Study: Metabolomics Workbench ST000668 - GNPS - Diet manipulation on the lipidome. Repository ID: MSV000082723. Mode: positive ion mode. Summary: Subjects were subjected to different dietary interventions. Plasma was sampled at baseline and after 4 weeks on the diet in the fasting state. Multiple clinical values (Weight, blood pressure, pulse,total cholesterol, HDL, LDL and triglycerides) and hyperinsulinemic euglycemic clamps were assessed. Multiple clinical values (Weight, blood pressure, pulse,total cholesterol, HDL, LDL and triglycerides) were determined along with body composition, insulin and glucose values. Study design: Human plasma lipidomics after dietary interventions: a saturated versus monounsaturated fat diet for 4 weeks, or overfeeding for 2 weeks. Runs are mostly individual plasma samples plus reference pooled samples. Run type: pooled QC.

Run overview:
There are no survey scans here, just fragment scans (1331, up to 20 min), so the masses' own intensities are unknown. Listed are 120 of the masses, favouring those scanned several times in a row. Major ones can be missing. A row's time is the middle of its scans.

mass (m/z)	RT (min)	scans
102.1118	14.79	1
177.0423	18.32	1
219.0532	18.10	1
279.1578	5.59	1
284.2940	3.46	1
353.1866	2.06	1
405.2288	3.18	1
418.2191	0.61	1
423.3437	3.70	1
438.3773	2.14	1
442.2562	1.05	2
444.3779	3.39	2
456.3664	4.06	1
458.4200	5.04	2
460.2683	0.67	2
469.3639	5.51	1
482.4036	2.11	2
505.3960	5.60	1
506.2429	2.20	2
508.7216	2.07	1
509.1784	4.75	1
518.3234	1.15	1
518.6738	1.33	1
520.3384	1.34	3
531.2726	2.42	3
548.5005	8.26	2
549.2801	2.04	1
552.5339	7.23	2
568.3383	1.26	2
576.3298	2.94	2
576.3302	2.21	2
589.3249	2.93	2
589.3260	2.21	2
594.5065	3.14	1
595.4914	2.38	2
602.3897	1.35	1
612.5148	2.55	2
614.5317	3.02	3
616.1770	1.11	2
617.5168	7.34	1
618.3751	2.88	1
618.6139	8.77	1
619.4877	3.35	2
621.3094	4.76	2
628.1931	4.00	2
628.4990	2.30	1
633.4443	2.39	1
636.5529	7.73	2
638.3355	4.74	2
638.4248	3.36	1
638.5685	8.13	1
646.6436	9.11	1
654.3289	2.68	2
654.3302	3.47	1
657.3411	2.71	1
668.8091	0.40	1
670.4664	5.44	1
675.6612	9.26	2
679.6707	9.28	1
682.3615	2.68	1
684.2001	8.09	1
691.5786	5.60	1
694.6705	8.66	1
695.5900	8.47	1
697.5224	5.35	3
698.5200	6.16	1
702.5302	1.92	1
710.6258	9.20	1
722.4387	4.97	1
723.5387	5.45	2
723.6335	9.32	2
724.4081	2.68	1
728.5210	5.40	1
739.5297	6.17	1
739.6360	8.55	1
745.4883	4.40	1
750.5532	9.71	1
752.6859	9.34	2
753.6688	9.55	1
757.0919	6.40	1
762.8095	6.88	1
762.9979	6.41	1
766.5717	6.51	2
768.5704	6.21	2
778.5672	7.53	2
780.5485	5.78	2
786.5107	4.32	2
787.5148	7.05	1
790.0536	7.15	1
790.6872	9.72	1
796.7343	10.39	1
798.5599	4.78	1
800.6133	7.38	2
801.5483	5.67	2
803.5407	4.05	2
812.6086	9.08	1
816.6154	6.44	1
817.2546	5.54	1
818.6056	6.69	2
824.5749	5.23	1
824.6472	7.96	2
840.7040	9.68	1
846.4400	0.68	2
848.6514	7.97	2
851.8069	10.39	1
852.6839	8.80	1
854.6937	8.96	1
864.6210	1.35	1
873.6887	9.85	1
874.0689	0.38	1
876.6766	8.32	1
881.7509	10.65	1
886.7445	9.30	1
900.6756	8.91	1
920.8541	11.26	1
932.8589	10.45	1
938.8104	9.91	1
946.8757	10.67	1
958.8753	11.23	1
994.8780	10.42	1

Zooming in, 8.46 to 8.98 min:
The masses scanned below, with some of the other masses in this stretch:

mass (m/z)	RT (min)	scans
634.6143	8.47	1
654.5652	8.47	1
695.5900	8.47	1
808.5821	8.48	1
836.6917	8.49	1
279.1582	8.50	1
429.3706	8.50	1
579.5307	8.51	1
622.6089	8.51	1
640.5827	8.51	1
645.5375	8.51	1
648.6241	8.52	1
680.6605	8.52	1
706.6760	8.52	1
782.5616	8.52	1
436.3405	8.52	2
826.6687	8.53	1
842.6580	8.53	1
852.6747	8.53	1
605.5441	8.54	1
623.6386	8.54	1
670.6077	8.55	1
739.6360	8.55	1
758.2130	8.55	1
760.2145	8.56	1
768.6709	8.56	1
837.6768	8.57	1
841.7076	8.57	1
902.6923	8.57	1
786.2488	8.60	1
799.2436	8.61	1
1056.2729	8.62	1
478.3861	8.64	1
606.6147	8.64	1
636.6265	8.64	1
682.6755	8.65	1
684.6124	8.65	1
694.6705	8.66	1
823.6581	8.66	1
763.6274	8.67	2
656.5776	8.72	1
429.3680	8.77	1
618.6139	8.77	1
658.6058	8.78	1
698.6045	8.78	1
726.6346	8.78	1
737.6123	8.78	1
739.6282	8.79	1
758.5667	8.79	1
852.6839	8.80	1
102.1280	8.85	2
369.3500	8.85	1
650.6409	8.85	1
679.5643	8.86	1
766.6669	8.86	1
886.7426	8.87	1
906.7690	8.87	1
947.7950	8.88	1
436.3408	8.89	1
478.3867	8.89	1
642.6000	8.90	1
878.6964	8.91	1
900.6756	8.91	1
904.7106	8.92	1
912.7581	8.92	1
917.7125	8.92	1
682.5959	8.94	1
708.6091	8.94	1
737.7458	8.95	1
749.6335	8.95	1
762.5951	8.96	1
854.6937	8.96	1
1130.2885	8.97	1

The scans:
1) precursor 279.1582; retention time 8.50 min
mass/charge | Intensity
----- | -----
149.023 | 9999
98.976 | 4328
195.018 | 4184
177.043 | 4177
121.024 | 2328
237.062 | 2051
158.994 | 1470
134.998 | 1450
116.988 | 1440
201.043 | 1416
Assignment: C16H23O4+; most likely C16H22O4 as [M+H]+. No structure assigned. Some main peaks are unassigned, so the spectrum may be mixed.

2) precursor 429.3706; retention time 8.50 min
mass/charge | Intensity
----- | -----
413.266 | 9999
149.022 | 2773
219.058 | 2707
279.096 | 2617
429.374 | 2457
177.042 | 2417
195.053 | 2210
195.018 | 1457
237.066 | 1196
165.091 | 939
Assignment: Tentative composition C29H49O2+. This scan alone may not settle the call. Some main peaks are unassigned, so the spectrum may be mixed.

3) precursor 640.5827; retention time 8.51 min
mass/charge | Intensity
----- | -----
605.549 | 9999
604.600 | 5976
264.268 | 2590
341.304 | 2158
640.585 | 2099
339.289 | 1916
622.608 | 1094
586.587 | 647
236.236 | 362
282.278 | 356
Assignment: Composition C39H78NO5+; not identified further.
Peak assignments: 640.585 C39H78NO5+ precursor; 605.549 C39H73O4+ loss of H2O + NH3; 341.304 C21H41O3+; 339.289 C21H39O3+; 264.268 C18H34N+

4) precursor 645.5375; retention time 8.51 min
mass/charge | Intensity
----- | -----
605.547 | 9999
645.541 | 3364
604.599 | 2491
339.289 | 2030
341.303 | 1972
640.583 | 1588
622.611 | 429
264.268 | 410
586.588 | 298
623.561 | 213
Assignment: C39H74NaO5+; most likely C39H74O5 as [M+Na]+. No structure assigned.
Peak assignments: 645.541 C39H74NaO5+ precursor; 341.303 C21H41O3+

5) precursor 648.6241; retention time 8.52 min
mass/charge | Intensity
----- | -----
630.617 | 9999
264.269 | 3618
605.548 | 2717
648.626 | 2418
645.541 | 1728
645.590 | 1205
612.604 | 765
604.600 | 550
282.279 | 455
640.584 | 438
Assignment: The fragments point to ceramide: Cer 18:1;O2/24:1, C42H81NO3, [M+H]+.
Peak assignments: 648.626 C42H82NO3+ precursor; 630.617 C42H80NO2+ loss of H2O; 612.604 C42H78NO+ loss of 2 H2O; 604.600 C40H78NO2+ loss of C2H4O; 282.279 C18H36NO+; 264.269 C18H34N+

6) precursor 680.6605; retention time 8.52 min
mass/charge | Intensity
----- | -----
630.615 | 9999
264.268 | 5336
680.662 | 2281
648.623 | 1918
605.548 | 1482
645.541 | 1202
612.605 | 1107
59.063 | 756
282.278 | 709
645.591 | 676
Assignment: Reads as inorganic or metal-containing ion. This scan alone may not settle the call.

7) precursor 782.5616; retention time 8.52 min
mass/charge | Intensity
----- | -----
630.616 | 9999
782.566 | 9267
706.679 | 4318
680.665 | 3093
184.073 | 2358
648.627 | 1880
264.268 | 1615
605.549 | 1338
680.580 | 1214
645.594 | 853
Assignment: C42H82NNaO8P+; most likely C42H82NO8P as [M+Na]+. No structure assigned. This ion alone may not settle the call.
Peak assignments: 782.566 C42H82NNaO8P+ precursor; 645.594 C39H82O4P+ loss of C3NNaO4; 630.616 C40H81NNaO2+ loss of C2HO6P

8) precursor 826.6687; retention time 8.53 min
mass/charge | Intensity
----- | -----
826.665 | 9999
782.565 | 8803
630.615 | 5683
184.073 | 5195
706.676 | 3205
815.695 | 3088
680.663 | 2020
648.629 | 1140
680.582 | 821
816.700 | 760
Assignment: Level 3: PC O-40:3 | C48H92NO7P | [M+H]+.
Peak assignments: 826.665 C48H93NO7P+ precursor; 648.629 C42H82NO3+ loss of C6H11O4P; 630.615 C42H80NO2+ loss of C6H13O5P; 184.073 C5H15NO4P+

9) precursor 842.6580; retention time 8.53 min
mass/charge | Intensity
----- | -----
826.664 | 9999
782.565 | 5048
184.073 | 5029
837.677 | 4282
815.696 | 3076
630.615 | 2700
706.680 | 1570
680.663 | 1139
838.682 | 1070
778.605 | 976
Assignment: Level 3: PC 40:2 | C48H92NO8P | [M+H]+.
Peak assignments: 778.605 C46H85NO6P+; 630.615 C42H80NO2+; 184.073 C5H15NO4P+

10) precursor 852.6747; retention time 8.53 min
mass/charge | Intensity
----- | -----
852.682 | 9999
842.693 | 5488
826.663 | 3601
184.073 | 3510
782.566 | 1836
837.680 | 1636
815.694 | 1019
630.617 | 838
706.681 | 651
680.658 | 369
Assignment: Tentative composition C50H95NO7P+. This scan alone may not settle the call.

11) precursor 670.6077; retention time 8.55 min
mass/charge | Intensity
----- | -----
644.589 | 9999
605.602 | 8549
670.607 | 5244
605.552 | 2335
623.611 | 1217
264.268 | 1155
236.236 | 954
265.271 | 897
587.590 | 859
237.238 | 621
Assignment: Appears at about the same time as scan 5, and together they fit one molecule, C42H81NO3, as [M+H]+ there and [M+Na]+ here. The ion is then C42H81NNaO3+.

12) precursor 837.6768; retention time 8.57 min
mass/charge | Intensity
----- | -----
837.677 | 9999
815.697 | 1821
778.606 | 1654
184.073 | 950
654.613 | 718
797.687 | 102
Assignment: Tentative composition C47H95N2NaO6P+.
Peak assignments: 837.677 C47H95N2NaO6P+ precursor; 778.606 C44H86NNaO6P+ loss of C3H9N

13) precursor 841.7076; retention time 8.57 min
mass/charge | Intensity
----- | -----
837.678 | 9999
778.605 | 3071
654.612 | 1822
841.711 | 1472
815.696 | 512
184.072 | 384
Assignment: Tentative composition C49H98N2O6P+. Some main peaks are unassigned, so the spectrum may be mixed.

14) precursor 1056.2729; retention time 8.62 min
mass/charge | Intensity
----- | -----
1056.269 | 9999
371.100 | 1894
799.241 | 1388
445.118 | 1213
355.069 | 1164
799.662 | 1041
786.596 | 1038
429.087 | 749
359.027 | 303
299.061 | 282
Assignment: Reads as siloxane background ion. This scan alone may not settle the call.

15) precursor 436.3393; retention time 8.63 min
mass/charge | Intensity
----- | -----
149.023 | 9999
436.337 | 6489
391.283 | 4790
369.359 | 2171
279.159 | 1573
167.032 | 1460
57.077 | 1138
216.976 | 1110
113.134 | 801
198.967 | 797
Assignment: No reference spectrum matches. No formula scored well. Precursor loses C2H7N to 391.283.

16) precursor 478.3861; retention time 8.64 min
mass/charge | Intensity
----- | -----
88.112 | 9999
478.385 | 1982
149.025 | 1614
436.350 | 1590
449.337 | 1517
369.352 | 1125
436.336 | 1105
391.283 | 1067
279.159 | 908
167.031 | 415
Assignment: Tentative composition C29H52NO4+.
Peak assignments: 478.385 C29H52NO4+ precursor; 391.283 C24H39O4+ loss of C5H13N; 369.352 C27H45+ loss of C2H7NO4; 279.159 C16H23O4+ loss of C13H29N; 88.112 C5H14N+

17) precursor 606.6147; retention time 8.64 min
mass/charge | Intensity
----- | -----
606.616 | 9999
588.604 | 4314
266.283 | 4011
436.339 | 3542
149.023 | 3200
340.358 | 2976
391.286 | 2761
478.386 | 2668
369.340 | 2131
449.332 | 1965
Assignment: Tentative composition C40H80NO2+. This ion alone may not settle the call.

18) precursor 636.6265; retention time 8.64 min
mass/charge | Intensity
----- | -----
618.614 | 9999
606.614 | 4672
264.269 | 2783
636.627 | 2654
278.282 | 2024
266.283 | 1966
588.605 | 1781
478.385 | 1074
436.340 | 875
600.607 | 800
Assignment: Composition C41H82NO3+; not identified further.
Peak assignments: 636.627 C41H82NO3+ precursor; 618.614 C41H80NO2+ loss of H2O; 606.614 C40H80NO2+ loss of CH2O; 600.607 C41H78NO+ loss of 2 H2O; 588.605 C40H78NO+ loss of CH4O2; 266.283 C18H36N+; 264.269 C18H34N+

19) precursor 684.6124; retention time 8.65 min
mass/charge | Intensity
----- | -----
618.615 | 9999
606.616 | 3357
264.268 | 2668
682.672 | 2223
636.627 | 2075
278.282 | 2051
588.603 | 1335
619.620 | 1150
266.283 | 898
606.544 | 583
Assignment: Tentative composition C41H82NO6+. This scan alone may not settle the call.

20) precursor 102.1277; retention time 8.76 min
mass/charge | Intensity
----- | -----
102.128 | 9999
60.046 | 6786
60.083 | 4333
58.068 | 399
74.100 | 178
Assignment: Tentative composition C6H16N+.

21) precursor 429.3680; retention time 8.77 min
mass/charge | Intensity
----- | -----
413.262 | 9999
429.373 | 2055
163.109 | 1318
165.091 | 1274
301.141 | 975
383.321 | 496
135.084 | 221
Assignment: Tentative composition C29H49O2+. This scan alone may not settle the call. Some main peaks are unassigned, so the spectrum may be mixed.

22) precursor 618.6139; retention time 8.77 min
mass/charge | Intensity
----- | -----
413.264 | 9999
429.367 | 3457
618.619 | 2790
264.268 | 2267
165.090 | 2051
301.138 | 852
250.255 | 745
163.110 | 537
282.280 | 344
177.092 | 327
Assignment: Tentative composition C41H80NO2+. Some main peaks are unassigned, so the spectrum may be mixed.

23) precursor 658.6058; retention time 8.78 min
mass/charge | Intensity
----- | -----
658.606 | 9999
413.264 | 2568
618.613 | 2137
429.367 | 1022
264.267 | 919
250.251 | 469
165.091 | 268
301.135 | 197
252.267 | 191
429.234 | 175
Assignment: Composition C41H81NNaO3+; not identified further. This scan alone may not settle the call.
Peak assignments: 658.606 C41H81NNaO3+ precursor; 252.267 C17H34N+; 165.091 C10H13O2+

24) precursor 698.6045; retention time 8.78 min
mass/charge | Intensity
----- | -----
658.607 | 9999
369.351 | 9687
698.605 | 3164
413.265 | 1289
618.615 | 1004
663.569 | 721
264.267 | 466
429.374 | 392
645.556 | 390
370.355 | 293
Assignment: Composition C45H80NO4+; not identified further.

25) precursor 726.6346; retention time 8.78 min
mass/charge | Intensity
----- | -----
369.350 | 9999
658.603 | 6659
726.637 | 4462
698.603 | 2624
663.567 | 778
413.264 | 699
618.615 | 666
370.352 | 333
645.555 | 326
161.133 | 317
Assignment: Tentative composition C47H84NO4+.
Peak assignments: 726.637 C47H84NO4+ precursor; 698.603 C45H80NO4+ loss of C2H4; 663.567 C45H75O3+; 618.615 C41H80NO2+ loss of C6H4O2; 369.350 C27H45+

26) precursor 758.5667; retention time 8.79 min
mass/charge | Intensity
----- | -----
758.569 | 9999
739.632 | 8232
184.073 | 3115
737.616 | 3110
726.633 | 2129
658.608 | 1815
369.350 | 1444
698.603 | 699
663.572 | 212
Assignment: Tentative composition C42H81NO8P+. Some main peaks are unassigned, so the spectrum may be mixed.

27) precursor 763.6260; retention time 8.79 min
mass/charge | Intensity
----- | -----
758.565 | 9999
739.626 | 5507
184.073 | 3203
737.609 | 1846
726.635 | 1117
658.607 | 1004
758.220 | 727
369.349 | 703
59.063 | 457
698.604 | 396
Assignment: Tentative composition C42H88N2O7P+.

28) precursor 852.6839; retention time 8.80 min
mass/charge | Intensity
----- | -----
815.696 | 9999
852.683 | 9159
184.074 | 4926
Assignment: Tentative composition C50H95NO7P+. This scan alone may not settle the call.

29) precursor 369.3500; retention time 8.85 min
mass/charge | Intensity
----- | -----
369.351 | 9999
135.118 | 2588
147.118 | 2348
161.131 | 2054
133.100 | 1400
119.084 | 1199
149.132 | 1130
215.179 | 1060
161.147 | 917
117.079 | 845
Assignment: Composition C27H45+; not identified further. This scan alone may not settle the call.

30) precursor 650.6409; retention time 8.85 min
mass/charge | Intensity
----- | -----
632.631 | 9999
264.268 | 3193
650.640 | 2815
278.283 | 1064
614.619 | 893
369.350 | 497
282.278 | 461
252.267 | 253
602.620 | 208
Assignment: [M+H]+ of Cer 42:1;O2, C42H83NO3 (rule-based lipid annotation). Sum composition; the individual chains are not resolved.
Peak assignments: 650.640 C42H84NO3+ precursor; 632.631 C42H82NO2+ loss of H2O; 614.619 C42H80NO+ loss of 2 H2O; 282.278 C18H36NO+; 278.283 C19H36N+; 264.268 C18H34N+

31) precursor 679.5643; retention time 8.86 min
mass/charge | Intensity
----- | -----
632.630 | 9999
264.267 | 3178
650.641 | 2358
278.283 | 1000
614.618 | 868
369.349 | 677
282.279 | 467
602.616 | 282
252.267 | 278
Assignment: Composition C45H75O4+; not identified further. This scan alone may not settle the call. Some main peaks are unassigned, so the spectrum may be mixed.

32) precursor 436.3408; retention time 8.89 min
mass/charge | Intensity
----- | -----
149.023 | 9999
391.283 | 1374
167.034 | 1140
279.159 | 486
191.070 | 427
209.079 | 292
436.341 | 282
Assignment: C26H46NO4+; most likely C26H42O4 as [M+NH4]+. No structure assigned. This scan alone may not settle the call.
Peak assignments: 436.341 C26H46NO4+ precursor; 391.283 C24H39O4+ loss of C2H7N; 279.159 C16H23O4+ loss of C10H23N; 191.070 C11H11O3+; 167.034 C8H7O4+; 149.023 C8H5O3+

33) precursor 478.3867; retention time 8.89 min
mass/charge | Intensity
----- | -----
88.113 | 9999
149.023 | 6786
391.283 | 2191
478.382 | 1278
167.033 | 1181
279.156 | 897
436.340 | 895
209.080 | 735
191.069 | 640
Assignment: Tentative composition C29H52NO4+.
Peak assignments: 436.340 C26H46NO4+ loss of C3H6; 391.283 C24H39O4+ loss of C5H13N; 209.080 C11H13O4+; 167.033 C8H7O4+; 149.023 C8H5O3+

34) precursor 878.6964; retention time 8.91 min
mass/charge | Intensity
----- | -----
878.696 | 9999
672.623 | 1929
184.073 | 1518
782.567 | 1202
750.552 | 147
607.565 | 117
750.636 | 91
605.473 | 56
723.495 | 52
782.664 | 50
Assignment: [M+H]+ of PC O-44:5, C52H96NO7P (rule-based lipid annotation).
Peak assignments: 878.696 C52H97NO7P+ precursor; 607.565 C39H75O4+; 184.073 C5H15NO4P+

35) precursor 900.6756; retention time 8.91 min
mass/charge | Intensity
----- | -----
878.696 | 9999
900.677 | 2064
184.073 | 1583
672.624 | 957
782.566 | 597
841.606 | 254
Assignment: Elutes with scan 34, and together they fit one molecule, C52H96NO7P, as [M+H]+ there and [M+Na]+ here. So this ion is probably C52H96NNaO7P+.

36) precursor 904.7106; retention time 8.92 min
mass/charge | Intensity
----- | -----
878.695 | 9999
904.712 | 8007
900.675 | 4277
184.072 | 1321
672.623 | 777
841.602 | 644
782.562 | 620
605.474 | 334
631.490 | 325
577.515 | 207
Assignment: A weak lead: PC O-46:6, C54H98NO7P, [M+H]+. This scan alone may not settle the call.
Peak assignments: 904.712 C54H99NO7P+ precursor; 878.695 C52H97NO7P+ loss of C2H2; 184.072 C5H15NO4P+

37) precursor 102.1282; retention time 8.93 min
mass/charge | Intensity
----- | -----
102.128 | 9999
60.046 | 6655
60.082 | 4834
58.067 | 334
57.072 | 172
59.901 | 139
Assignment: Tentative composition C6H16N+. Some main peaks are unassigned, so the spectrum may be mixed.

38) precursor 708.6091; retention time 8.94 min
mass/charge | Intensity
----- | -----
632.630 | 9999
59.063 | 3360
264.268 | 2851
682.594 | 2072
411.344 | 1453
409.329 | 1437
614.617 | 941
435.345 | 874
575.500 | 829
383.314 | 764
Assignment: Composition C43H82NO6+; not identified further. Class: Glycerolipids.
Peak assignments: 682.594 C41H80NO6+ loss of C2H2; 575.500 C37H67O4+ loss of C6H15NO2; 435.345 C27H47O4+; 411.344 C25H47O4+; 409.329 C25H45O4+; 383.314 C23H43O4+; 264.268 C18H34N+

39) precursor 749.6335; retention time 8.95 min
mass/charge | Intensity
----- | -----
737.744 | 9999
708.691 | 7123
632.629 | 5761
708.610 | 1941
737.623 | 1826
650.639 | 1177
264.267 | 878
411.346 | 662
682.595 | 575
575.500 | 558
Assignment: Tentative composition C45H85N2O6+. This ion alone may not settle the call. Some main peaks are unassigned, so the spectrum may be mixed.

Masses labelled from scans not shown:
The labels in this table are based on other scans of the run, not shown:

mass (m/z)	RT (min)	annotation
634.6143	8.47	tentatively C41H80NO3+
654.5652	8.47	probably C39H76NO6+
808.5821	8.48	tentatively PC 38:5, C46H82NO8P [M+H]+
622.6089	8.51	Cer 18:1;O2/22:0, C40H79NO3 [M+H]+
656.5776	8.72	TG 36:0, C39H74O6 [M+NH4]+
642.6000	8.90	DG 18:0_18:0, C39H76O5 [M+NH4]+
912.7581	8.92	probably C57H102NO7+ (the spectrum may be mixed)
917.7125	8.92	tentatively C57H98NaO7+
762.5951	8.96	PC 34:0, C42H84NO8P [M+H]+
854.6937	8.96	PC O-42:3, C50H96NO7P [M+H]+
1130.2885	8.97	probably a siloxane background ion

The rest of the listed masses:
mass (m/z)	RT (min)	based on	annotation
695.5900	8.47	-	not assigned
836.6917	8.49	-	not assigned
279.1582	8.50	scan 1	probably C16H22O4 [M+H]+ (the spectrum may be mixed)
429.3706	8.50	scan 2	tentatively C29H49O2+ (the spectrum may be mixed)
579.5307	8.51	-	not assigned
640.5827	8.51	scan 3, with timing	probably [M+NH4]+ of the molecule that gives 645.5375 (C39H74O5)
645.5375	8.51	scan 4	probably C39H74O5 [M+Na]+
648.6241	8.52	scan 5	Cer 18:1;O2/24:1, C42H81NO3 [M+H]+
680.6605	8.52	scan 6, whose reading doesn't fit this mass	not assigned
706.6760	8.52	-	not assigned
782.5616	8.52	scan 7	probably C42H82NO8P [M+Na]+
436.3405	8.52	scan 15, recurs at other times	not assigned (perhaps background, or a peak's tail)
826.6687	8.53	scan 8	PC O-40:3, C48H92NO7P [M+H]+
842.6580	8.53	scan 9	PC 40:2, C48H92NO8P [M+H]+
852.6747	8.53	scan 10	tentatively C50H95NO7P+
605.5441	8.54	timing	probably [M+H-H2O]+ of the molecule that gives 645.5375 (C39H74O5)
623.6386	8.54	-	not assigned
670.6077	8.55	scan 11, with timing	probably [M+Na]+ of the molecule that gives 648.6241 (Cer 18:1;O2/24:1)
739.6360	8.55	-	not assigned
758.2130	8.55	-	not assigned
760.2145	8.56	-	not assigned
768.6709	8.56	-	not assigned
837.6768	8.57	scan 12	tentatively C47H95N2NaO6P+
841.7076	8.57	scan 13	tentatively C49H98N2O6P+ (the spectrum may be mixed)
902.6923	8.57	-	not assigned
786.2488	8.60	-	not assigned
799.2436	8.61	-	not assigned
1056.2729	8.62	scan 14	probably a siloxane background ion
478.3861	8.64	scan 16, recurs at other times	tentatively C29H52NO4+ (perhaps background, or a peak's tail)
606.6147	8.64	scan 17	tentatively C40H80NO2+
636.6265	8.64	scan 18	C41H82NO3+
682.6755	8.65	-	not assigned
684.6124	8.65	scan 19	tentatively C41H82NO6+
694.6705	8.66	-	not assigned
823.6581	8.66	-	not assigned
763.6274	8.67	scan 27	tentatively C42H88N2O7P+
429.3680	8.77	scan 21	tentatively C29H49O2+ (the spectrum may be mixed)
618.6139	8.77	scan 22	tentatively C41H80NO2+ (the spectrum may be mixed)
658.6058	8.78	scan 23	probably C41H81NNaO3+
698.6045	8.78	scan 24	probably C45H80NO4+
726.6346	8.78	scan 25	tentatively C47H84NO4+
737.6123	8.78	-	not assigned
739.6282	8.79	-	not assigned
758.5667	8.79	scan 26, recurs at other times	tentatively C42H81NO8P+ (the spectrum may be mixed) (perhaps background, or a peak's tail)
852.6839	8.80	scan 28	tentatively C50H95NO7P+
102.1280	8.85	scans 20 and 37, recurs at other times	tentatively C6H16N+ (perhaps background, or a peak's tail)
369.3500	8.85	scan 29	probably C27H45+
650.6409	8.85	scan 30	Cer 42:1;O2, C42H83NO3 [M+H]+
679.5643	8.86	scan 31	probably C45H75O4+ (the spectrum may be mixed)
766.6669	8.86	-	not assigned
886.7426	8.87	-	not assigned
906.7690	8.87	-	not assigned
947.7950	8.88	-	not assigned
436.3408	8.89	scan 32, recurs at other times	probably C26H42O4 [M+NH4]+ (perhaps background, or a peak's tail)
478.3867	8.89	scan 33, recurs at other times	tentatively C29H52NO4+ (perhaps background, or a peak's tail)
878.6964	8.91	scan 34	PC O-44:5, C52H96NO7P [M+H]+
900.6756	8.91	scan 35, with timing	probably [M+Na]+ of the molecule that gives 878.6964 (PC O-44:5)
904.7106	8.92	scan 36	tentatively PC O-46:6, C54H98NO7P [M+H]+
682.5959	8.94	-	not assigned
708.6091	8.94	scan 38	C43H82NO6+
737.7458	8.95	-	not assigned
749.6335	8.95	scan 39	tentatively C45H85N2O6+ (the spectrum may be mixed)

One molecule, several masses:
- At 8.51 min, 3 masses probably come from one molecule, C39H74O5: 645.5375 [M+Na]+, 640.5827 [M+NH4]+ and 605.5441 [M+H-H2O]+.
- At 8.52 min, 2 masses probably come from one molecule, Cer 18:1;O2/24:1 (C42H81NO3): 648.6241 [M+H]+ and 670.6077 [M+Na]+.
- At 8.91 min, 2 masses probably come from one molecule, PC O-44:5 (C52H96NO7P): 878.6964 [M+H]+ and 900.6756 [M+Na]+.